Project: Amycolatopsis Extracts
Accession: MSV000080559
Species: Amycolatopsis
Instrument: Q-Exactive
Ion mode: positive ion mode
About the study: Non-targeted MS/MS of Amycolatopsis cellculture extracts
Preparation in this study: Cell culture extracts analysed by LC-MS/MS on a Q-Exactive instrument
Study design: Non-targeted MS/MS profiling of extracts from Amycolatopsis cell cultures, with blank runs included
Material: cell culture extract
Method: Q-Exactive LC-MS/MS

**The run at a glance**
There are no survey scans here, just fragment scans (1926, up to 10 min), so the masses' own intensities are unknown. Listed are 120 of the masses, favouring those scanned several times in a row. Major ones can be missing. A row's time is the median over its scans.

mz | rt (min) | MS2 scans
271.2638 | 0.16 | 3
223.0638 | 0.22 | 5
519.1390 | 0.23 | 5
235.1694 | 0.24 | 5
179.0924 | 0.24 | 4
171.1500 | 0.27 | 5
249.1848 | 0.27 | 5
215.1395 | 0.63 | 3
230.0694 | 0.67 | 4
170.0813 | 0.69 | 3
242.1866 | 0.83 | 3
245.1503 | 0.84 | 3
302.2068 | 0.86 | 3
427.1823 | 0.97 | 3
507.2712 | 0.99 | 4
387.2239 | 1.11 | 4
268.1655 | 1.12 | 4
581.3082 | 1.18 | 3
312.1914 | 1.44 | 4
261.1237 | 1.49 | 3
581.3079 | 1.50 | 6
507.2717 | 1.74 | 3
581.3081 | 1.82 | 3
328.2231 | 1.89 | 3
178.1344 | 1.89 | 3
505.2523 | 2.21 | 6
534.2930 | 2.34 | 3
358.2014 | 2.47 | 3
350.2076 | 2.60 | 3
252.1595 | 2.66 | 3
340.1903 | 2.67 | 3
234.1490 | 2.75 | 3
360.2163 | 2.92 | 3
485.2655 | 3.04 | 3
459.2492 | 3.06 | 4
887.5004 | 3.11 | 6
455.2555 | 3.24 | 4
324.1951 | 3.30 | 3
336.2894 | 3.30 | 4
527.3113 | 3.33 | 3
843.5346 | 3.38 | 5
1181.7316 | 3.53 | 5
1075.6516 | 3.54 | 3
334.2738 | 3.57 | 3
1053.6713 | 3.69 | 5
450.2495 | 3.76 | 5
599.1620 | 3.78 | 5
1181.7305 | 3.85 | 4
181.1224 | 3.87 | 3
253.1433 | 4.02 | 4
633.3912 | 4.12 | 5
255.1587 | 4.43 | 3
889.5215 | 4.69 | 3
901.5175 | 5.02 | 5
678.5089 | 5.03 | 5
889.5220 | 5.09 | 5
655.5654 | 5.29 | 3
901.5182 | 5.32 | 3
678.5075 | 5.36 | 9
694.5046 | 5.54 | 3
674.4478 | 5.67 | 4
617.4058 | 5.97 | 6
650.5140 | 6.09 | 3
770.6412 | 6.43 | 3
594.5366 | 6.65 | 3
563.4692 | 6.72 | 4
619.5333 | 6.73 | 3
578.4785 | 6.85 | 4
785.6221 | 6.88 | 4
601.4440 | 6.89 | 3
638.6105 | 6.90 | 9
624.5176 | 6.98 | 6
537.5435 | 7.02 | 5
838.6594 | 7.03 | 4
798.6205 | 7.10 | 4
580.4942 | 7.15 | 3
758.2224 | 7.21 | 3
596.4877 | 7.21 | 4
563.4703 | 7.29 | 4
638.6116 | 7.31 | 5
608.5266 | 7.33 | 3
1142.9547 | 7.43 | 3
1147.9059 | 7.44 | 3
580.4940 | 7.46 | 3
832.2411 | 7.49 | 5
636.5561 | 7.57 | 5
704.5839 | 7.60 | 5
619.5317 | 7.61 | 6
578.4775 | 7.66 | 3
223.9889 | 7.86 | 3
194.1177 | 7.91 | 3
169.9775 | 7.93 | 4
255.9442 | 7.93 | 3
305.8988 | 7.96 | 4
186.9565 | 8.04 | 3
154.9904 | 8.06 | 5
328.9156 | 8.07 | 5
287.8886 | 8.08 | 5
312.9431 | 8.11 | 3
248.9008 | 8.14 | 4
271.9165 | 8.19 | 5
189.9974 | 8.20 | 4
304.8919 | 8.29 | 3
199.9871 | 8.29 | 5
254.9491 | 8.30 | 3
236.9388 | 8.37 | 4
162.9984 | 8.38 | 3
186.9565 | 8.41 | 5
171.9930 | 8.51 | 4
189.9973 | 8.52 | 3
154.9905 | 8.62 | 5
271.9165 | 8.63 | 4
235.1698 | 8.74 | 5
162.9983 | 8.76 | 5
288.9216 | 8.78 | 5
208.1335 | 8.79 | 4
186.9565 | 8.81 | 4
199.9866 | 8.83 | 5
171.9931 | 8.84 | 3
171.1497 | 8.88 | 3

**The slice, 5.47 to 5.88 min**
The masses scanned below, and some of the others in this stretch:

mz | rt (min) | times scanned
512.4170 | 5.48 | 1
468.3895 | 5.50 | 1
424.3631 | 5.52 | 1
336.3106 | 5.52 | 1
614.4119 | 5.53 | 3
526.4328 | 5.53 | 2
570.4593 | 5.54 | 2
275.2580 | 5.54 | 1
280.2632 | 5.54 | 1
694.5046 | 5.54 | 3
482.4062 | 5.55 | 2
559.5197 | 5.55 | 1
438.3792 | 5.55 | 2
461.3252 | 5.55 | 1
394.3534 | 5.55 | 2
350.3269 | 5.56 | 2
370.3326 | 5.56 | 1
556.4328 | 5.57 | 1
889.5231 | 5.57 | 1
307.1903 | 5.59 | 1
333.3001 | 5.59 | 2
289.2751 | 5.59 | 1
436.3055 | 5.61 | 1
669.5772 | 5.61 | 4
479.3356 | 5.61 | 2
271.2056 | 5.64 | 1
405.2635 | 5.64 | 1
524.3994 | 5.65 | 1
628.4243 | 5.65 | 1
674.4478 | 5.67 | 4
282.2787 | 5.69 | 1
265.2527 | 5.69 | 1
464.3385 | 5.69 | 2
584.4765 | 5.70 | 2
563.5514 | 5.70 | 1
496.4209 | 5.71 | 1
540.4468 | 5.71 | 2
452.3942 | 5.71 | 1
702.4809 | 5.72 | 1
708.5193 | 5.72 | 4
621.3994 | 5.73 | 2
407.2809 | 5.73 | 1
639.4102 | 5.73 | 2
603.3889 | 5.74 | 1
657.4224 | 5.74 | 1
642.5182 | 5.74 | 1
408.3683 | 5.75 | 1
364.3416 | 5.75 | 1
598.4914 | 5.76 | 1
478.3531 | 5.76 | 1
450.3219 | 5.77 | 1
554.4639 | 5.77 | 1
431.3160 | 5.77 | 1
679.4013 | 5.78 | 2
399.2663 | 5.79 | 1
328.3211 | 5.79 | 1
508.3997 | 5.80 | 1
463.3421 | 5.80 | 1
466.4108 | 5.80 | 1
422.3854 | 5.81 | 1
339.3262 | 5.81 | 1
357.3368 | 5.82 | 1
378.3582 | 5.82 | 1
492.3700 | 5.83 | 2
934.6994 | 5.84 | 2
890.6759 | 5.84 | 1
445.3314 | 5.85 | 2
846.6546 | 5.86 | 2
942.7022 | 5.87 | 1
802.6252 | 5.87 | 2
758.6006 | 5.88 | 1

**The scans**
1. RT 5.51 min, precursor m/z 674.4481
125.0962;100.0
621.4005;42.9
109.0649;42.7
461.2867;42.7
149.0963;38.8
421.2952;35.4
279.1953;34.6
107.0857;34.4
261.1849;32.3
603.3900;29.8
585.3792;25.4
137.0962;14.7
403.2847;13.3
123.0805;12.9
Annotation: C35H64NO11+; most likely C35H60O11 as [M+NH4]+. No structure assigned. Confidence 0.81.
Chance of each structure for C35H60O11 [M+NH4]+: 32% Monensin B, COC(C(C)C(=O)O)C(C)C1OC2(CCC(C)(C3CCC(C)(C4OC(C5OC(O)(CO)C(C)CC5C)CC4C)O3)O2)CC(O)C1C; 9% CCC1(C2OC(C3OC(O)(CO)C(C)CC3C)CC2C)CCC(C2(C)CCC3(CC(O)C(C)C(C(C)C(O)C(C)C(=O)O)O3)O2)O1; 5% 2-Demethylmonensin A, CCC1(C2OC(C3OC(O)(CO)C(C)CC3C)CC2C)CCC(C2(C)CCC3(CC(O)C(C)C(C(C)C(CC(=O)O)OC)O3)O2)O1; 5% CCC1(C2OC(C3OC(O)(CO)C(C)CC3C)CC2C)CCC(C2(C)CCC3(CC(O)C(C)C(C(C)C(O)CCC(=O)O)O3)O2)O1; 49% other
Annotated peaks: 107.0857 C8H11+; 109.0649 C7H9O+; 123.0805 C8H11O+; 125.0962 C8H13O+; 137.0962 C9H13O+; 149.0963 C10H13O+; 261.1849 C17H25O2+; 279.1953 C17H27O3+; 421.2952 C25H41O5+; 585.3792 C35H53O7+; 603.3900 C35H55O8+; 621.4005 C35H57O9+ (loss of 2 H2O + NH3)

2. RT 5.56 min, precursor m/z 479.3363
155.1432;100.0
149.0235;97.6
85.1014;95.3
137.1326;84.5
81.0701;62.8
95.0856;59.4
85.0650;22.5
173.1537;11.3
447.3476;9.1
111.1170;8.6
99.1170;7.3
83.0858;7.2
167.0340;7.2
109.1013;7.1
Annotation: Formula candidates: C28H47O6+ 0.70. If right, neutral C28H46O6, [M+H]+. Under C28H47O6+: peaks explained: 173.1537 C10H21O2+, 167.0340 C8H7O4+, 155.1432 C10H19O+, 149.0235 C8H5O3+, 137.1326 C10H17+, 111.1170 C8H15+, 109.1013 C8H13+, 99.1170 C7H15+, 95.0856 C7H11+, 85.1014 C6H13+, 85.0650 C5H9O+, 83.0858 C6H11+, 81.0701 C6H9+. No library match.

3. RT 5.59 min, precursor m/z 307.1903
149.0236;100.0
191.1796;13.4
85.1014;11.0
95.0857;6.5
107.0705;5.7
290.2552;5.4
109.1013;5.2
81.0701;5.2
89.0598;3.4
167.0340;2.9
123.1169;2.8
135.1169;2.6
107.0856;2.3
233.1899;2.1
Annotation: Ion formula C18H27O4+; adduct and structure open. Confidence 1.00.
Annotated peaks: 81.0701 C6H9+; 85.1014 C6H13+; 95.0857 C7H11+; 107.0705 C4H11O3+; 109.1013 C8H13+ (loss of C10H14O4); 149.0236 C8H5O3+ (loss of C10H22O); 191.1796 C14H23+ (loss of C4H4O4)

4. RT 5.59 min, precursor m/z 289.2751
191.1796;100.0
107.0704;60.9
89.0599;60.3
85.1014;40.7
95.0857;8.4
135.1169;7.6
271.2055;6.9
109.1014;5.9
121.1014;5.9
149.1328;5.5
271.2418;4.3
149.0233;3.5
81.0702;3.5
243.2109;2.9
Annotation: C17H37O3+; most likely C17H36O3 as [M+H]+. No structure assigned. This scan alone may not settle the call. Confidence 0.87.
Annotated peaks: 85.1014 C6H13+; 95.0857 C7H11+; 107.0704 C4H11O3+ (loss of C13H26); 109.1014 C8H13+; 121.1014 C9H13+; 135.1169 C10H15+; 149.1328 C11H17+; 191.1796 C14H23+

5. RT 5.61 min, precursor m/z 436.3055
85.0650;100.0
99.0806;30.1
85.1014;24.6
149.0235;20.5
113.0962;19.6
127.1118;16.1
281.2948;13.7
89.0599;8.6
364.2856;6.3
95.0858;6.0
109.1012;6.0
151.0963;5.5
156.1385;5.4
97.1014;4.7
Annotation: Tentative composition C25H42NO5+. Confidence 0.65.
Annotated peaks: 85.0650 C5H9O+; 85.1014 C6H13+; 95.0858 C7H11+; 97.1014 C7H13+; 99.0806 C6H11O+; 109.1012 C8H13+; 113.0962 C7H13O+; 127.1118 C8H15O+; 149.0235 C8H5O3+; 151.0963 C6H15O4+; 156.1385 C9H18NO+; 364.2856 C22H38NO3+ (loss of C3H4O2)

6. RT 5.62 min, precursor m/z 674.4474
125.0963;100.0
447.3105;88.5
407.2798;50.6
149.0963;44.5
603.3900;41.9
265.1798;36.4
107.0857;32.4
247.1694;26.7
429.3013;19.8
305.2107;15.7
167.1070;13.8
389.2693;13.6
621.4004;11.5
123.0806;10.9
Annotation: Tentatively Monensin B, COC(C(C)C(=O)O)C(C)C1OC2(CCC(C)(C3CCC(C)(C4OC(C5OC(O)(CO)C(C)CC5C)CC4C)O3)O2)CC(O)C1C or a related isomer (C35H60O11, [M+NH4]+). Confidence 0.52. Class: Fatty Acyls.
Chance of each structure for C35H60O11 [M+NH4]+: 42% Monensin B, COC(C(C)C(=O)O)C(C)C1OC2(CCC(C)(C3CCC(C)(C4OC(C5OC(O)(CO)C(C)CC5C)CC4C)O3)O2)CC(O)C1C; 5% CCC1(C2OC(C3OC(O)(CO)C(C)CC3C)CC2C)CCC(C2(C)CCC3(CC(O)C(C)C(C(C)C(O)C(C)C(=O)O)O3)O2)O1; 53% other
Annotated peaks: 107.0857 C8H11+; 123.0806 C8H11O+; 125.0963 C8H13O+; 149.0963 C10H13O+; 167.1070 C10H15O2+; 247.1694 C16H23O2+; 265.1798 C16H25O3+; 305.2107 C19H29O3+; 407.2798 C24H39O5+; 603.3900 C35H55O8+; 621.4004 C35H57O9+ (loss of 2 H2O + NH3)

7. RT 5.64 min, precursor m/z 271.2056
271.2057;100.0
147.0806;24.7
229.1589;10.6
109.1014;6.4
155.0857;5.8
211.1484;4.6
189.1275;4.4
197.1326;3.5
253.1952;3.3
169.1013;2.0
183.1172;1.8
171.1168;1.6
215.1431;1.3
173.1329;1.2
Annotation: C19H27O+; most likely C19H26O as [M+H]+. No structure assigned. Confidence 0.80.
Chance of each structure for C19H26O [M+H]+: 18% CC(C)c1ccc2c(c1)C(=O)CC1C(C)CCCC21C (in silico); 5% 1,1,4a-trimethyl-7-propan-2-yl-3,4-dihydro-2H-fluoren-9-ol, CC(C)c1ccc2c(c1)C(O)=C1C(C)(C)CCCC12C; 77% other
Annotated peaks: 109.1014 C8H13+ (loss of C11H14O); 147.0806 C10H11O+ (loss of C9H16); 155.0857 C12H11+ (loss of C7H16O); 169.1013 C13H13+ (loss of C6H14O); 171.1168 C13H15+ (loss of C6H12O); 173.1329 C13H17+ (loss of C6H10O); 183.1172 C14H15+ (loss of C5H12O); 189.1275 C13H17O+ (loss of C6H10); 197.1326 C15H17+ (loss of C4H10O); 211.1484 C16H19+ (loss of C3H8O); 215.1431 C15H19O+ (loss of C4H8); 229.1589 C16H21O+ (loss of C3H6); 253.1952 C19H25+ (loss of H2O); 271.2057 precursor

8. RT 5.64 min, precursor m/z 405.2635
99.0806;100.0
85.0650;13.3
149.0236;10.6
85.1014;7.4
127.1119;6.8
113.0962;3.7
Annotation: C24H37O5+; most likely C24H36O5 as [M+H]+. No structure assigned. Confidence 0.73.
Annotated peaks: 85.0650 C5H9O+; 85.1014 C6H13+; 99.0806 C6H11O+; 127.1119 C8H15O+; 149.0236 C8H5O3+

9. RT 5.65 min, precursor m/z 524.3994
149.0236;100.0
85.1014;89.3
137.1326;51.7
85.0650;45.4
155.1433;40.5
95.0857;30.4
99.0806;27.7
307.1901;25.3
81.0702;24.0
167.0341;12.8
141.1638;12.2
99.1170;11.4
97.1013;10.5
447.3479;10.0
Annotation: Small ions: 141.1638 C10H21+, 137.1326 C10H17+, 99.1170 C7H15+, 97.1013 C7H13+, 95.0857 C7H11+, 85.1014 C6H13+, 85.0650 C5H9O+, 81.0702 C6H9+. No formula scored well. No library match.

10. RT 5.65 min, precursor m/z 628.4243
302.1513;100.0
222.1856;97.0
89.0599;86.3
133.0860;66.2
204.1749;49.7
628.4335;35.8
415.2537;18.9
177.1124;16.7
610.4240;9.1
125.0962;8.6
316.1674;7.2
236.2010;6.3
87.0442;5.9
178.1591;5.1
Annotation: Small ions: 89.0599 C4H9O2+, 87.0442 C4H7O2+. Commonly read as 89.0599 (polyethylene glycol unit), though other structures fit. Formula candidates: C34H62NO7S+ 0.19. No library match.

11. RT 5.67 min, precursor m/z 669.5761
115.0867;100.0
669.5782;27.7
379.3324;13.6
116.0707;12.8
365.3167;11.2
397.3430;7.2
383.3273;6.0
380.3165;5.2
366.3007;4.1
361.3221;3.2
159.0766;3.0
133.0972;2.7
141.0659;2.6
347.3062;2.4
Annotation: C39H77N2O6+; most likely C39H76N2O6 as [M+H]+. No structure assigned. Confidence 0.99.
Chance of each structure for C39H76N2O6 [M+H]+: 6% CCCCCCCCCCCCCCCC(CC(=O)NC(CCCN)C(=O)O)OC(=O)CC(O)CCCCCCCCCCCCC (in silico); 4% CC(C)CCCCCCCCCCCC(O)CC(=O)OC(CCCCCCCCCCCC(C)C)CC(=O)NC(CCCN)C(=O)O (in silico); 90% other
Annotated peaks: 115.0867 C5H11N2O+; 116.0707 C5H10NO2+; 365.3167 C22H41N2O2+; 366.3007 C22H40NO3+; 379.3324 C23H43N2O2+; 380.3165 C23H42NO3+; 383.3273 C22H43N2O3+; 397.3430 C23H45N2O3+; 669.5782 precursor

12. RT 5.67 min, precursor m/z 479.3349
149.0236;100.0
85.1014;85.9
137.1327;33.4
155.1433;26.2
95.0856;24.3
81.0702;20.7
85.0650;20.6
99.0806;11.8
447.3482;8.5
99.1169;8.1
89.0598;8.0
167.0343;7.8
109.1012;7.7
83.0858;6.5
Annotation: Small ions: 137.1327 C10H17+, 109.1012 C8H13+, 99.1169 C7H15+, 95.0856 C7H11+, 89.0598 C4H9O2+, 85.1014 C6H13+, 85.0650 C5H9O+, 83.0858 C6H11+, 81.0702 C6H9+. Formula candidates: C28H47O6+ 0.32. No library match.

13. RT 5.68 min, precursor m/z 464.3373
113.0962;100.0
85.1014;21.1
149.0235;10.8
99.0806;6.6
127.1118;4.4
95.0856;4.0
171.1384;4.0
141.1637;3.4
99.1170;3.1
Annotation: Tentative composition C27H46NO5+. Confidence 0.53.
Annotated peaks: 85.1014 C6H13+; 95.0856 C7H11+; 99.0806 C6H11O+; 113.0962 C7H13O+; 127.1118 C8H15O+; 149.0235 C8H5O3+

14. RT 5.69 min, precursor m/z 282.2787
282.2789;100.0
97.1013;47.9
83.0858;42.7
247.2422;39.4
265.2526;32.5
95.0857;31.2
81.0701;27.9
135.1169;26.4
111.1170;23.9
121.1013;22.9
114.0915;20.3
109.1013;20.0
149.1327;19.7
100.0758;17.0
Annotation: Ion formula C18H36NO+; adduct and structure open. Confidence 1.00. Class: Fatty Acyls.
Annotated peaks: 81.0701 C6H9+; 83.0858 C6H11+ (loss of C12H25NO); 95.0857 C7H11+ (loss of C11H25NO); 97.1013 C7H13+ (loss of C11H23NO); 100.0758 C5H10NO+ (loss of C13H26); 109.1013 C8H13+ (loss of C10H23NO); 111.1170 C8H15+ (loss of C10H21NO); 114.0915 C6H12NO+ (loss of C12H24); 121.1013 C9H13+; 135.1169 C10H15+; 149.1327 C11H17+; 247.2422 C18H31+ (loss of H2O + NH3); 265.2526 C18H33O+ (loss of NH3); 282.2789 precursor

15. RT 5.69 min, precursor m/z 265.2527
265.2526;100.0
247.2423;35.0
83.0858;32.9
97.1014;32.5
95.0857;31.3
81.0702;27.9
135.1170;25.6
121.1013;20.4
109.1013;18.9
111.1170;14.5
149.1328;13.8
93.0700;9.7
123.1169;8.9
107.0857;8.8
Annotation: Ion formula C18H33O+; adduct and structure open. Confidence 1.00. Class: Fatty Acyls.
Annotated peaks: 81.0702 C6H9+ (loss of C12H24O); 83.0858 C6H11+ (loss of C12H22O); 93.0700 C7H9+ (loss of C11H24O); 95.0857 C7H11+ (loss of C11H22O); 97.1014 C7H13+ (loss of C11H20O); 107.0857 C8H11+ (loss of C10H22O); 109.1013 C8H13+ (loss of C10H20O); 111.1170 C8H15+ (loss of C10H18O); 121.1013 C9H13+ (loss of C9H20O); 123.1169 C9H15+ (loss of C9H18O); 135.1170 C10H15+ (loss of C8H18O); 149.1328 C11H17+ (loss of C7H16O); 247.2423 C18H31+ (loss of H2O); 265.2526 precursor

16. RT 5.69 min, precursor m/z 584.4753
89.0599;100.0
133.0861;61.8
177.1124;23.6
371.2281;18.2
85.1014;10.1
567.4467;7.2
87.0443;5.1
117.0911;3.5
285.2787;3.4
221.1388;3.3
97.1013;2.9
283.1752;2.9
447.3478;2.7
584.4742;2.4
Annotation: Tentatively CCCCCCCCCCCCCCOCCOCCOCCOCCOCCOCCOCCOCCO or a related isomer (C30H62O9, [M+NH4]+). Confidence 0.65. Class: Organooxygen compounds.
Annotated peaks: 85.1014 C6H13+; 87.0443 C4H7O2+; 89.0599 C4H9O2+; 133.0861 C6H13O3+; 177.1124 C8H17O4+; 371.2281 C16H35O9+; 567.4467 C30H63O9+ (loss of NH3); 584.4742 precursor

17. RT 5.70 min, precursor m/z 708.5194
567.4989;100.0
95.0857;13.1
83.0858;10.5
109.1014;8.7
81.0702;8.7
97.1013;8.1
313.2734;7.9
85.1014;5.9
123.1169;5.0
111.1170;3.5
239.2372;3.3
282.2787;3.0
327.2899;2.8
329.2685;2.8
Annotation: Ion formula C37H75NO9P+; adduct and structure open. Confidence 0.96.
Annotated peaks: 81.0702 C6H9+; 83.0858 C6H11+; 85.1014 C6H13+; 95.0857 C7H11+; 97.1013 C7H13+; 109.1014 C8H13+; 123.1169 C9H15+; 313.2734 C19H37O3+; 567.4989 C35H67O5+ (loss of C2H8NO4P)

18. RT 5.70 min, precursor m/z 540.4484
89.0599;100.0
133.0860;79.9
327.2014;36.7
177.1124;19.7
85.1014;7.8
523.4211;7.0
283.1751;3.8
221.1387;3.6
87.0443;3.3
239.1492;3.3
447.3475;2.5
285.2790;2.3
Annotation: Tentatively CCCCCCCCCCCCCCOCCOCCOCCOCCOCCOCCOCCO or a related isomer (C28H58O8, [M+NH4]+). Confidence 0.60.
Annotated peaks: 85.1014 C6H13+; 327.2014 C14H31O8+; 523.4211 C28H59O8+ (loss of NH3)

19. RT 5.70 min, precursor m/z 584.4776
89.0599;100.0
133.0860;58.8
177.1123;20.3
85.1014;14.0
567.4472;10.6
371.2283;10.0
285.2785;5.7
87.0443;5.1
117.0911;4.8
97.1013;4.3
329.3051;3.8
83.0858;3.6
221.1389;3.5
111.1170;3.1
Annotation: Tentatively CCCCCCCCCCCCCCOCCOCCOCCOCCOCCOCCOCCOCCO or a related isomer (C30H62O9, [M+NH4]+). Confidence 0.65.
Annotated peaks: 85.1014 C6H13+; 87.0443 C4H7O2+; 89.0599 C4H9O2+; 97.1013 C7H13+; 117.0911 C6H13O2+; 133.0860 C6H13O3+; 177.1123 C8H17O4+; 285.2785 C18H37O2+; 371.2283 C16H35O9+; 567.4472 C30H63O9+ (loss of NH3)

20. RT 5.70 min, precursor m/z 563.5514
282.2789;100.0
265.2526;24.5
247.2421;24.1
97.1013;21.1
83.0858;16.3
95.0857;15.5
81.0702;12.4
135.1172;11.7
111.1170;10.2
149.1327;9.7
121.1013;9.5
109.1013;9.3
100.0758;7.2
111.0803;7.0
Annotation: Ion formula C36H71N2O2+; adduct and structure open. Confidence 1.00.
Annotated peaks: 81.0702 C6H9+; 83.0858 C6H11+; 95.0857 C7H11+; 97.1013 C7H13+; 100.0758 C5H10NO+; 109.1013 C8H13+; 111.0803 C7H11O+; 111.1170 C8H15+; 121.1013 C9H13+; 135.1172 C10H15+; 149.1327 C11H17+; 247.2421 C18H31+; 265.2526 C18H33O+; 282.2789 C18H36NO+

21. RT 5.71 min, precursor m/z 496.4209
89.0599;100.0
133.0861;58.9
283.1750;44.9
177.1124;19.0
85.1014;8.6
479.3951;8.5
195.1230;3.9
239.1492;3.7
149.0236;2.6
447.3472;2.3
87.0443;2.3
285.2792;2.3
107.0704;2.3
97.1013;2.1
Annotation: C26H58NO7+; most likely C26H54O7 as [M+NH4]+. No structure assigned. Confidence 0.91. Class: Organooxygen compounds.
Annotated peaks: 85.1014 C6H13+; 283.1750 C12H27O7+; 479.3951 C26H55O7+ (loss of NH3)

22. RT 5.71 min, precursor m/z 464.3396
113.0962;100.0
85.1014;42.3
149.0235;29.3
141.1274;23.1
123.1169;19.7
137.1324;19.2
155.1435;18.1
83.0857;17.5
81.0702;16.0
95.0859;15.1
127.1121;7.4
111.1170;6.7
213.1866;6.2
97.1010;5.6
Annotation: Tentative composition C27H46NO5+. Confidence 0.53.
Annotated peaks: 81.0702 C6H9+; 83.0857 C6H11+; 85.1014 C6H13+; 95.0859 C7H11+; 97.1010 C7H13+; 111.1170 C8H15+; 113.0962 C7H13O+; 123.1169 C9H15+; 127.1121 C8H15O+; 137.1324 C10H17+; 141.1274 C9H17O+; 149.0235 C8H5O3+; 155.1435 C10H19O+

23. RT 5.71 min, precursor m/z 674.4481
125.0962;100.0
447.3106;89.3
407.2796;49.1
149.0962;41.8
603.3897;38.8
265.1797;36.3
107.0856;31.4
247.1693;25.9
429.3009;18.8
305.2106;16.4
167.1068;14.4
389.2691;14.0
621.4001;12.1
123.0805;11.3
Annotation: Tentatively Monensin B, COC(C(C)C(=O)O)C(C)C1OC2(CCC(C)(C3CCC(C)(C4OC(C5OC(O)(CO)C(C)CC5C)CC4C)O3)O2)CC(O)C1C or a related isomer (C35H60O11, [M+NH4]+). Confidence 0.52.
Chance of each structure for C35H60O11 [M+NH4]+: 42% Monensin B, COC(C(C)C(=O)O)C(C)C1OC2(CCC(C)(C3CCC(C)(C4OC(C5OC(O)(CO)C(C)CC5C)CC4C)O3)O2)CC(O)C1C; 5% CCC1(C2OC(C3OC(O)(CO)C(C)CC3C)CC2C)CCC(C2(C)CCC3(CC(O)C(C)C(C(C)C(O)C(C)C(=O)O)O3)O2)O1; 53% other
Annotated peaks: 107.0856 C8H11+; 123.0805 C8H11O+; 125.0962 C8H13O+; 149.0962 C10H13O+; 167.1068 C10H15O2+; 247.1693 C16H23O2+; 265.1797 C16H25O3+; 305.2106 C19H29O3+; 407.2796 C24H39O5+; 603.3897 C35H55O8+; 621.4001 C35H57O9+ (loss of 2 H2O + NH3)

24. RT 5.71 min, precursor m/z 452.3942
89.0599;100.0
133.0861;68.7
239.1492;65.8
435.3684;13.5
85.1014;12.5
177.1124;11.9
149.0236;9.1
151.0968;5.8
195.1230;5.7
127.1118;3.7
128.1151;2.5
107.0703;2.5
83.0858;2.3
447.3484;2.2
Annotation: Likely CCCCCCCCCCCCCCOCCOCCOCCOCCOCCO or a close isomer (C24H50O6, [M+NH4]+). Confidence 0.74. Class: Organooxygen compounds.
Annotated peaks: 85.1014 C6H13+; 151.0968 C6H15O4+; 195.1230 C8H19O5+; 239.1492 C10H23O6+; 435.3684 C24H51O6+ (loss of NH3)

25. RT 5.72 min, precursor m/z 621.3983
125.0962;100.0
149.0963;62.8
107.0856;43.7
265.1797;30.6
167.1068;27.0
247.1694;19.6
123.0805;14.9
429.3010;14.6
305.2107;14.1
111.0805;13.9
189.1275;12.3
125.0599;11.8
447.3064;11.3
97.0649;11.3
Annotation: Elutes with scan 6, and together they fit one molecule, C35H60O11, as [M+NH4]+ there and [M+H-2H2O]+ here. So this ion is probably C35H57O9+.
Annotated peaks: 97.0649 C6H9O+; 107.0856 C8H11+; 111.0805 C7H11O+; 123.0805 C8H11O+; 125.0599 C7H9O2+; 125.0962 C8H13O+; 149.0963 C10H13O+; 167.1068 C10H15O2+; 189.1275 C13H17O+; 247.1694 C16H23O2+; 265.1797 C16H25O3+; 305.2107 C19H29O3+; 429.3010 C27H41O4+ (loss of C8H16O5)

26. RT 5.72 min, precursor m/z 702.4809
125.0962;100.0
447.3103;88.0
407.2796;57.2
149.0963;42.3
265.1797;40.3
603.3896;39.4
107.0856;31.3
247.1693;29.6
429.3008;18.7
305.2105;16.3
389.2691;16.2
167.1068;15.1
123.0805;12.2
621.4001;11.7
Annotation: C37H68NO11+; most likely C37H64O11 as [M+NH4]+. No structure assigned. Confidence 0.98.
Chance of each structure for C37H64O11 [M+NH4]+: 4% CCC1(C2OC(C3OC(O)(CO)C(C)CC3C)CC2C)CCC(C2(C)CCC3(CC(O)C(C)C(C(C)C(OC)C(C)C(=O)OC)O3)O2)O1; 4% CCC1(C2OC(C3OC(CO)(OC)C(C)CC3C)CC2C)CCC(C2(C)CCC3(CC(O)C(C)C(C(C)C(OC)C(C)C(=O)O)O3)O2)O1; 4% CCC1(C2CCC(CC)(C3OC(C4OC(O)(CO)C(C)CC4C)CC3C)O2)CCC2(CC(O)C(C)C(C(C)C(OC)C(C)C(=O)O)O2)O1; 88% other
Annotated peaks: 107.0856 C8H11+; 123.0805 C8H11O+; 125.0962 C8H13O+; 149.0963 C10H13O+; 167.1068 C10H15O2+; 247.1693 C16H23O2+; 265.1797 C16H25O3+; 305.2105 C19H29O3+; 407.2796 C24H39O5+; 603.3896 C35H55O8+; 621.4001 C35H57O9+

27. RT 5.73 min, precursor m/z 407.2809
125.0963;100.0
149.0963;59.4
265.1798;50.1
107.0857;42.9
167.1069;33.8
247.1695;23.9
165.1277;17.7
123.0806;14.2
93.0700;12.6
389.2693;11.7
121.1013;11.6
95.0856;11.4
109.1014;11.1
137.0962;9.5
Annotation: Ion formula C24H39O5+; adduct and structure open. Possibly formed in the source. Confidence 0.99.
Annotated peaks: 93.0700 C7H9+; 95.0856 C7H11+; 107.0857 C8H11+; 109.1014 C8H13+; 121.1013 C9H13+; 123.0806 C8H11O+; 125.0963 C8H13O+; 137.0962 C9H13O+; 149.0963 C10H13O+; 165.1277 C11H17O+; 167.1069 C10H15O2+; 247.1695 C16H23O2+ (loss of C8H16O3); 265.1798 C16H25O3+ (loss of C8H14O2); 389.2693 C24H37O4+ (loss of H2O)

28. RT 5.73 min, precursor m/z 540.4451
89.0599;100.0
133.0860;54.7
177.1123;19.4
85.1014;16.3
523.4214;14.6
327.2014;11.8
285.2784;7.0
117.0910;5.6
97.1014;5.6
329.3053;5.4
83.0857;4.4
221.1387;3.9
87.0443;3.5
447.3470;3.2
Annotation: Tentatively CCCCCCCCCCCCCCOCCOCCOCCOCCOCCOCCOCCO or a related isomer (C28H58O8, [M+NH4]+). Confidence 0.53.
Annotated peaks: 83.0857 C6H11+; 85.1014 C6H13+; 97.1014 C7H13+; 117.0910 C6H13O2+; 285.2784 C18H37O2+; 327.2014 C14H31O8+; 523.4214 C28H59O8+ (loss of NH3)

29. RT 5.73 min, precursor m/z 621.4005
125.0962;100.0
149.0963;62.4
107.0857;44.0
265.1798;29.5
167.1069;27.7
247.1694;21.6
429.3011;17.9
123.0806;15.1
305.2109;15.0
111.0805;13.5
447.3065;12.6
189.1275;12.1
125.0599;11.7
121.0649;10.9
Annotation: Elutes with scan 6, and together they fit one molecule, C35H60O11, as [M+NH4]+ there and [M+H-2H2O]+ here. The ion is then C35H57O9+.
Annotated peaks: 107.0857 C8H11+; 111.0805 C7H11O+; 121.0649 C8H9O+; 123.0806 C8H11O+; 125.0599 C7H9O2+; 125.0962 C8H13O+; 149.0963 C10H13O+; 167.1069 C10H15O2+; 189.1275 C13H17O+; 247.1694 C16H23O2+; 265.1798 C16H25O3+; 305.2109 C19H29O3+; 429.3011 C27H41O4+ (loss of C8H16O5)

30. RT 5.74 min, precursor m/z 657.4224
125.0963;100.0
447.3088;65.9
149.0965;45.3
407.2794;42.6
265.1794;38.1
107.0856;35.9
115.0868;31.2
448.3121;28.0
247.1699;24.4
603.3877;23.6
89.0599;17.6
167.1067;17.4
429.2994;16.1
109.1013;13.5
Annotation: Comes out with scan 6, and together they fit one molecule, C35H60O11, as [M+NH4]+ there and [M+H]+ here. Tentatively Monensin B, COC(C(C)C(=O)O)C(C)C1OC2(CCC(C)(C3CCC(C)(C4OC(C5OC(O)(CO)C(C)CC5C)CC4C)O3)O2)CC(O)C1C or a related isomer (C35H60O11, [M+H]+). Confidence 0.50.
Chance of each structure for C35H60O11 [M+H]+: 28% Monensin B, COC(C(C)C(=O)O)C(C)C1OC2(CCC(C)(C3CCC(C)(C4OC(C5OC(O)(CO)C(C)CC5C)CC4C)O3)O2)CC(O)C1C; 3% CCC1(C2OC(C3OC(O)(CO)C(C)CC3C)CC2C)CCC(C2(C)CCC3(CC(O)C(C)C(C(C)C(O)C(C)C(=O)O)O3)O2)O1; 69% other
Annotated peaks: 89.0599 C4H9O2+; 107.0856 C8H11+; 109.1013 C8H13+; 125.0963 C8H13O+; 149.0965 C10H13O+; 167.1067 C10H15O2+; 247.1699 C16H23O2+; 265.1794 C16H25O3+; 407.2794 C24H39O5+; 447.3088 C27H43O5+; 603.3877 C35H55O8+ (loss of 3 H2O)

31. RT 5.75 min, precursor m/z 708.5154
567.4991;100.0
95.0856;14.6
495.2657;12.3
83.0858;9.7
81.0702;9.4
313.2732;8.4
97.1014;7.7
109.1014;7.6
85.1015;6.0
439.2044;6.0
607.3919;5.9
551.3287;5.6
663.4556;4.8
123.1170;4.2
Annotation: Ion formula C37H75NO9P+; adduct and structure open. Confidence 0.96.
Annotated peaks: 81.0702 C6H9+; 83.0858 C6H11+; 85.1015 C6H13+; 95.0856 C7H11+; 97.1014 C7H13+; 109.1014 C8H13+; 123.1170 C9H15+; 313.2732 C19H37O3+; 567.4991 C35H67O5+ (loss of C2H8NO4P)

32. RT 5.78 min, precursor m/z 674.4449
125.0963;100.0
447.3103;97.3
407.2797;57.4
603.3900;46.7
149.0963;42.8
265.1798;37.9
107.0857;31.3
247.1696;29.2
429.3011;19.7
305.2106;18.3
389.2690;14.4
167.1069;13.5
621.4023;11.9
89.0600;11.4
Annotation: C35H64NO11+; most likely C35H60O11 as [M+NH4]+. No structure assigned. Confidence 0.94. Class: Fatty Acyls.
Chance of each structure for C35H60O11 [M+NH4]+: 53% Monensin B, COC(C(C)C(=O)O)C(C)C1OC2(CCC(C)(C3CCC(C)(C4OC(C5OC(O)(CO)C(C)CC5C)CC4C)O3)O2)CC(O)C1C; 47% other
Annotated peaks: 89.0600 C4H9O2+; 107.0857 C8H11+; 125.0963 C8H13O+; 149.0963 C10H13O+; 167.1069 C10H15O2+; 247.1696 C16H23O2+; 265.1798 C16H25O3+; 305.2106 C19H29O3+; 407.2797 C24H39O5+; 603.3900 C35H55O8+; 621.4023 C35H57O9+ (loss of 2 H2O + NH3)

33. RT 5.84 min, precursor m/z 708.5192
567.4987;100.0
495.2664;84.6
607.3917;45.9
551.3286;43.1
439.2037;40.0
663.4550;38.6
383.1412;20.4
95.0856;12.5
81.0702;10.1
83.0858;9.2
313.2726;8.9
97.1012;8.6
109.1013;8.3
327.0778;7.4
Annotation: Ion formula C37H75NO9P+; adduct and structure open. This scan alone may not settle the call.

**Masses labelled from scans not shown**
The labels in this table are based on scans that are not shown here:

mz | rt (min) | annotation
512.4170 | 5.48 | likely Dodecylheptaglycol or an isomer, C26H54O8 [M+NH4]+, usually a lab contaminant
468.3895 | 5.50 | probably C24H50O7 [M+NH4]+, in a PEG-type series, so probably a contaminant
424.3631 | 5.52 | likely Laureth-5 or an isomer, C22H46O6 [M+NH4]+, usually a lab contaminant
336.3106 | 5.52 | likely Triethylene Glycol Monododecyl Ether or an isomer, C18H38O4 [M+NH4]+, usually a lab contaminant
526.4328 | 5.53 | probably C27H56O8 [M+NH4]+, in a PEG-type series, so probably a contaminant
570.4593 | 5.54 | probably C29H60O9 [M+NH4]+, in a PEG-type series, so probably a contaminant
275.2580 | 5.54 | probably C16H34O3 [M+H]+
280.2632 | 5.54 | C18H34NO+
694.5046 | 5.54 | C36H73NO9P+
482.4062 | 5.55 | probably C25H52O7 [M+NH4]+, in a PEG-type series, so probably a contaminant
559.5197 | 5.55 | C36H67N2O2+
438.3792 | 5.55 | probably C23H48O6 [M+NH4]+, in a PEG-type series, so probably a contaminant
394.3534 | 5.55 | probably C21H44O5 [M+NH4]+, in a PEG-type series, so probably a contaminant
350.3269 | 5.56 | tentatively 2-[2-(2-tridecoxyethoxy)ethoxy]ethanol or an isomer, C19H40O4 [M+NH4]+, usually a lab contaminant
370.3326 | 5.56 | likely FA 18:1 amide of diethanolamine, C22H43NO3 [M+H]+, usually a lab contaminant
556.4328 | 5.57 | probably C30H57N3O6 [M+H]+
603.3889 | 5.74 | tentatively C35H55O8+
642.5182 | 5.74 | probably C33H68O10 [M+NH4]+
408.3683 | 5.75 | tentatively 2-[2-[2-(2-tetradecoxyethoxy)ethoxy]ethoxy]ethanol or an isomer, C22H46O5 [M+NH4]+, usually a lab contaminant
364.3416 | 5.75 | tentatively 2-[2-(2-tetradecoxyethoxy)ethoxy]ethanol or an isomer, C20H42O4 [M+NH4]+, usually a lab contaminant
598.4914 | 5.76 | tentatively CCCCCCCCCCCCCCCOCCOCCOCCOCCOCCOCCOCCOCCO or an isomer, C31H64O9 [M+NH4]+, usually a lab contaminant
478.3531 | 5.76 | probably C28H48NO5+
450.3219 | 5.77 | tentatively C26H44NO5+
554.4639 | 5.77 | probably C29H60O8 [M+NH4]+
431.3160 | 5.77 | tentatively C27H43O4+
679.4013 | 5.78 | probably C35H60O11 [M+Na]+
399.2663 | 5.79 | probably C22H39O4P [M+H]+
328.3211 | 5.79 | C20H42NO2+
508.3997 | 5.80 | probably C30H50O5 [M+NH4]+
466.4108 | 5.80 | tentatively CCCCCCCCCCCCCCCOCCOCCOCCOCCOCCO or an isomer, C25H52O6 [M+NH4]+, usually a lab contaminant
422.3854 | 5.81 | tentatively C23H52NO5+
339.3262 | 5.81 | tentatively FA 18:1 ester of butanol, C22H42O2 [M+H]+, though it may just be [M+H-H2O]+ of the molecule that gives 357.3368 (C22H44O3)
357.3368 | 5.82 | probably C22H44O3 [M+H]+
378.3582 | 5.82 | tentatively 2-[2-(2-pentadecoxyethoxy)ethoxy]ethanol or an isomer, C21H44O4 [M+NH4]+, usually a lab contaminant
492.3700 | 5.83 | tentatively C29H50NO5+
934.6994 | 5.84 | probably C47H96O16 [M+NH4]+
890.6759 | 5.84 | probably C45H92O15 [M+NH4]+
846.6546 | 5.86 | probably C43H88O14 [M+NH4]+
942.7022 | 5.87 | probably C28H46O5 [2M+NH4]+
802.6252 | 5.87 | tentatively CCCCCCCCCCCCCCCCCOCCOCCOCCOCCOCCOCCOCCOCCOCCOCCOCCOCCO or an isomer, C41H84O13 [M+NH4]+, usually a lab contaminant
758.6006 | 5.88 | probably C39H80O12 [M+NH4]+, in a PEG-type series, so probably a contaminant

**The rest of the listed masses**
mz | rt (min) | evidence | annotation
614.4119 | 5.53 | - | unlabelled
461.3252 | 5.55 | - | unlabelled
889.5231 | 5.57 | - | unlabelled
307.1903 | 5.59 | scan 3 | C18H27O4+
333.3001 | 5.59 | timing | probably [M+H]+ of the molecule that gives 350.3269 (tentatively 2-[2-(2-tridecoxyethoxy)ethoxy]ethanol or an isomer), usually a lab contaminant
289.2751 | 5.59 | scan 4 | probably C17H36O3 [M+H]+
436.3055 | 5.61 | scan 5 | tentatively C25H42NO5+
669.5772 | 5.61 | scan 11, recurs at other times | probably C39H76N2O6 [M+H]+ (perhaps background, or a peak's tail)
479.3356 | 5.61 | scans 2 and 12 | unlabelled
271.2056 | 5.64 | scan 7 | probably C19H26O [M+H]+
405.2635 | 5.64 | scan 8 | probably C24H36O5 [M+H]+
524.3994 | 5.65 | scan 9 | unlabelled
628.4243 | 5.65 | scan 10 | unlabelled
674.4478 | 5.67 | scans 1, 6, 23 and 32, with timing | probably [M+NH4]+ of the molecule that gives 657.4224 (tentatively Monensin B or an isomer)
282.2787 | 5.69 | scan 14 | C18H36NO+
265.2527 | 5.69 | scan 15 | C18H33O+
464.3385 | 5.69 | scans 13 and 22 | tentatively C27H46NO5+
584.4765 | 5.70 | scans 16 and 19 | tentatively CCCCCCCCCCCCCCOCCOCCOCCOCCOCCOCCOCCOCCO or an isomer, C30H62O9 [M+NH4]+, usually a lab contaminant
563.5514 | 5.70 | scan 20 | C36H71N2O2+
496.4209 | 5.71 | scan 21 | probably C26H54O7 [M+NH4]+, in a PEG-type series, so probably a contaminant
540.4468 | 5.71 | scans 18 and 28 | tentatively CCCCCCCCCCCCCCOCCOCCOCCOCCOCCOCCOCCO or an isomer, C28H58O8 [M+NH4]+, usually a lab contaminant
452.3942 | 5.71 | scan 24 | likely CCCCCCCCCCCCCCOCCOCCOCCOCCOCCO or an isomer, C24H50O6 [M+NH4]+, usually a lab contaminant
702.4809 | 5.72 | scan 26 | probably C37H64O11 [M+NH4]+
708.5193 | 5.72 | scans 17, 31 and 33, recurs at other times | C37H75NO9P+ (perhaps background, or a peak's tail)
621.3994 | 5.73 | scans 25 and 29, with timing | probably [M+H-2H2O]+ of the molecule that gives 657.4224 (tentatively Monensin B or an isomer)
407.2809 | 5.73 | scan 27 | C24H39O5+
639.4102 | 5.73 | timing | probably [M+H-H2O]+ of the molecule that gives 657.4224 (tentatively Monensin B or an isomer)
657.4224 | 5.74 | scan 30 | tentatively Monensin B or an isomer, C35H60O11 [M+H]+
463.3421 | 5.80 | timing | probably [M+H]+ of the molecule that gives 942.7022 (C28H46O5)
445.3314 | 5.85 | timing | probably [M+H-H2O]+ of the molecule that gives 942.7022 (C28H46O5)

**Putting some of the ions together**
- At 5.56 min, 2 masses probably come from one molecule, tentatively 2-[2-(2-tridecoxyethoxy)ethoxy]ethanol or an isomer (C19H40O4), usually a lab contaminant: 350.3269 [M+NH4]+ and 333.3001 [M+H]+.
- At 5.74 min, 4 masses probably come from one molecule, tentatively Monensin B or an isomer (C35H60O11): 657.4224 [M+H]+, 674.4478 [M+NH4]+, 639.4102 [M+H-H2O]+ and 621.3994 [M+H-2H2O]+.
- At 5.87 min, 3 masses probably come from one molecule, C28H46O5: 942.7022 [2M+NH4]+, 463.3421 [M+H]+ and 445.3314 [M+H-H2O]+.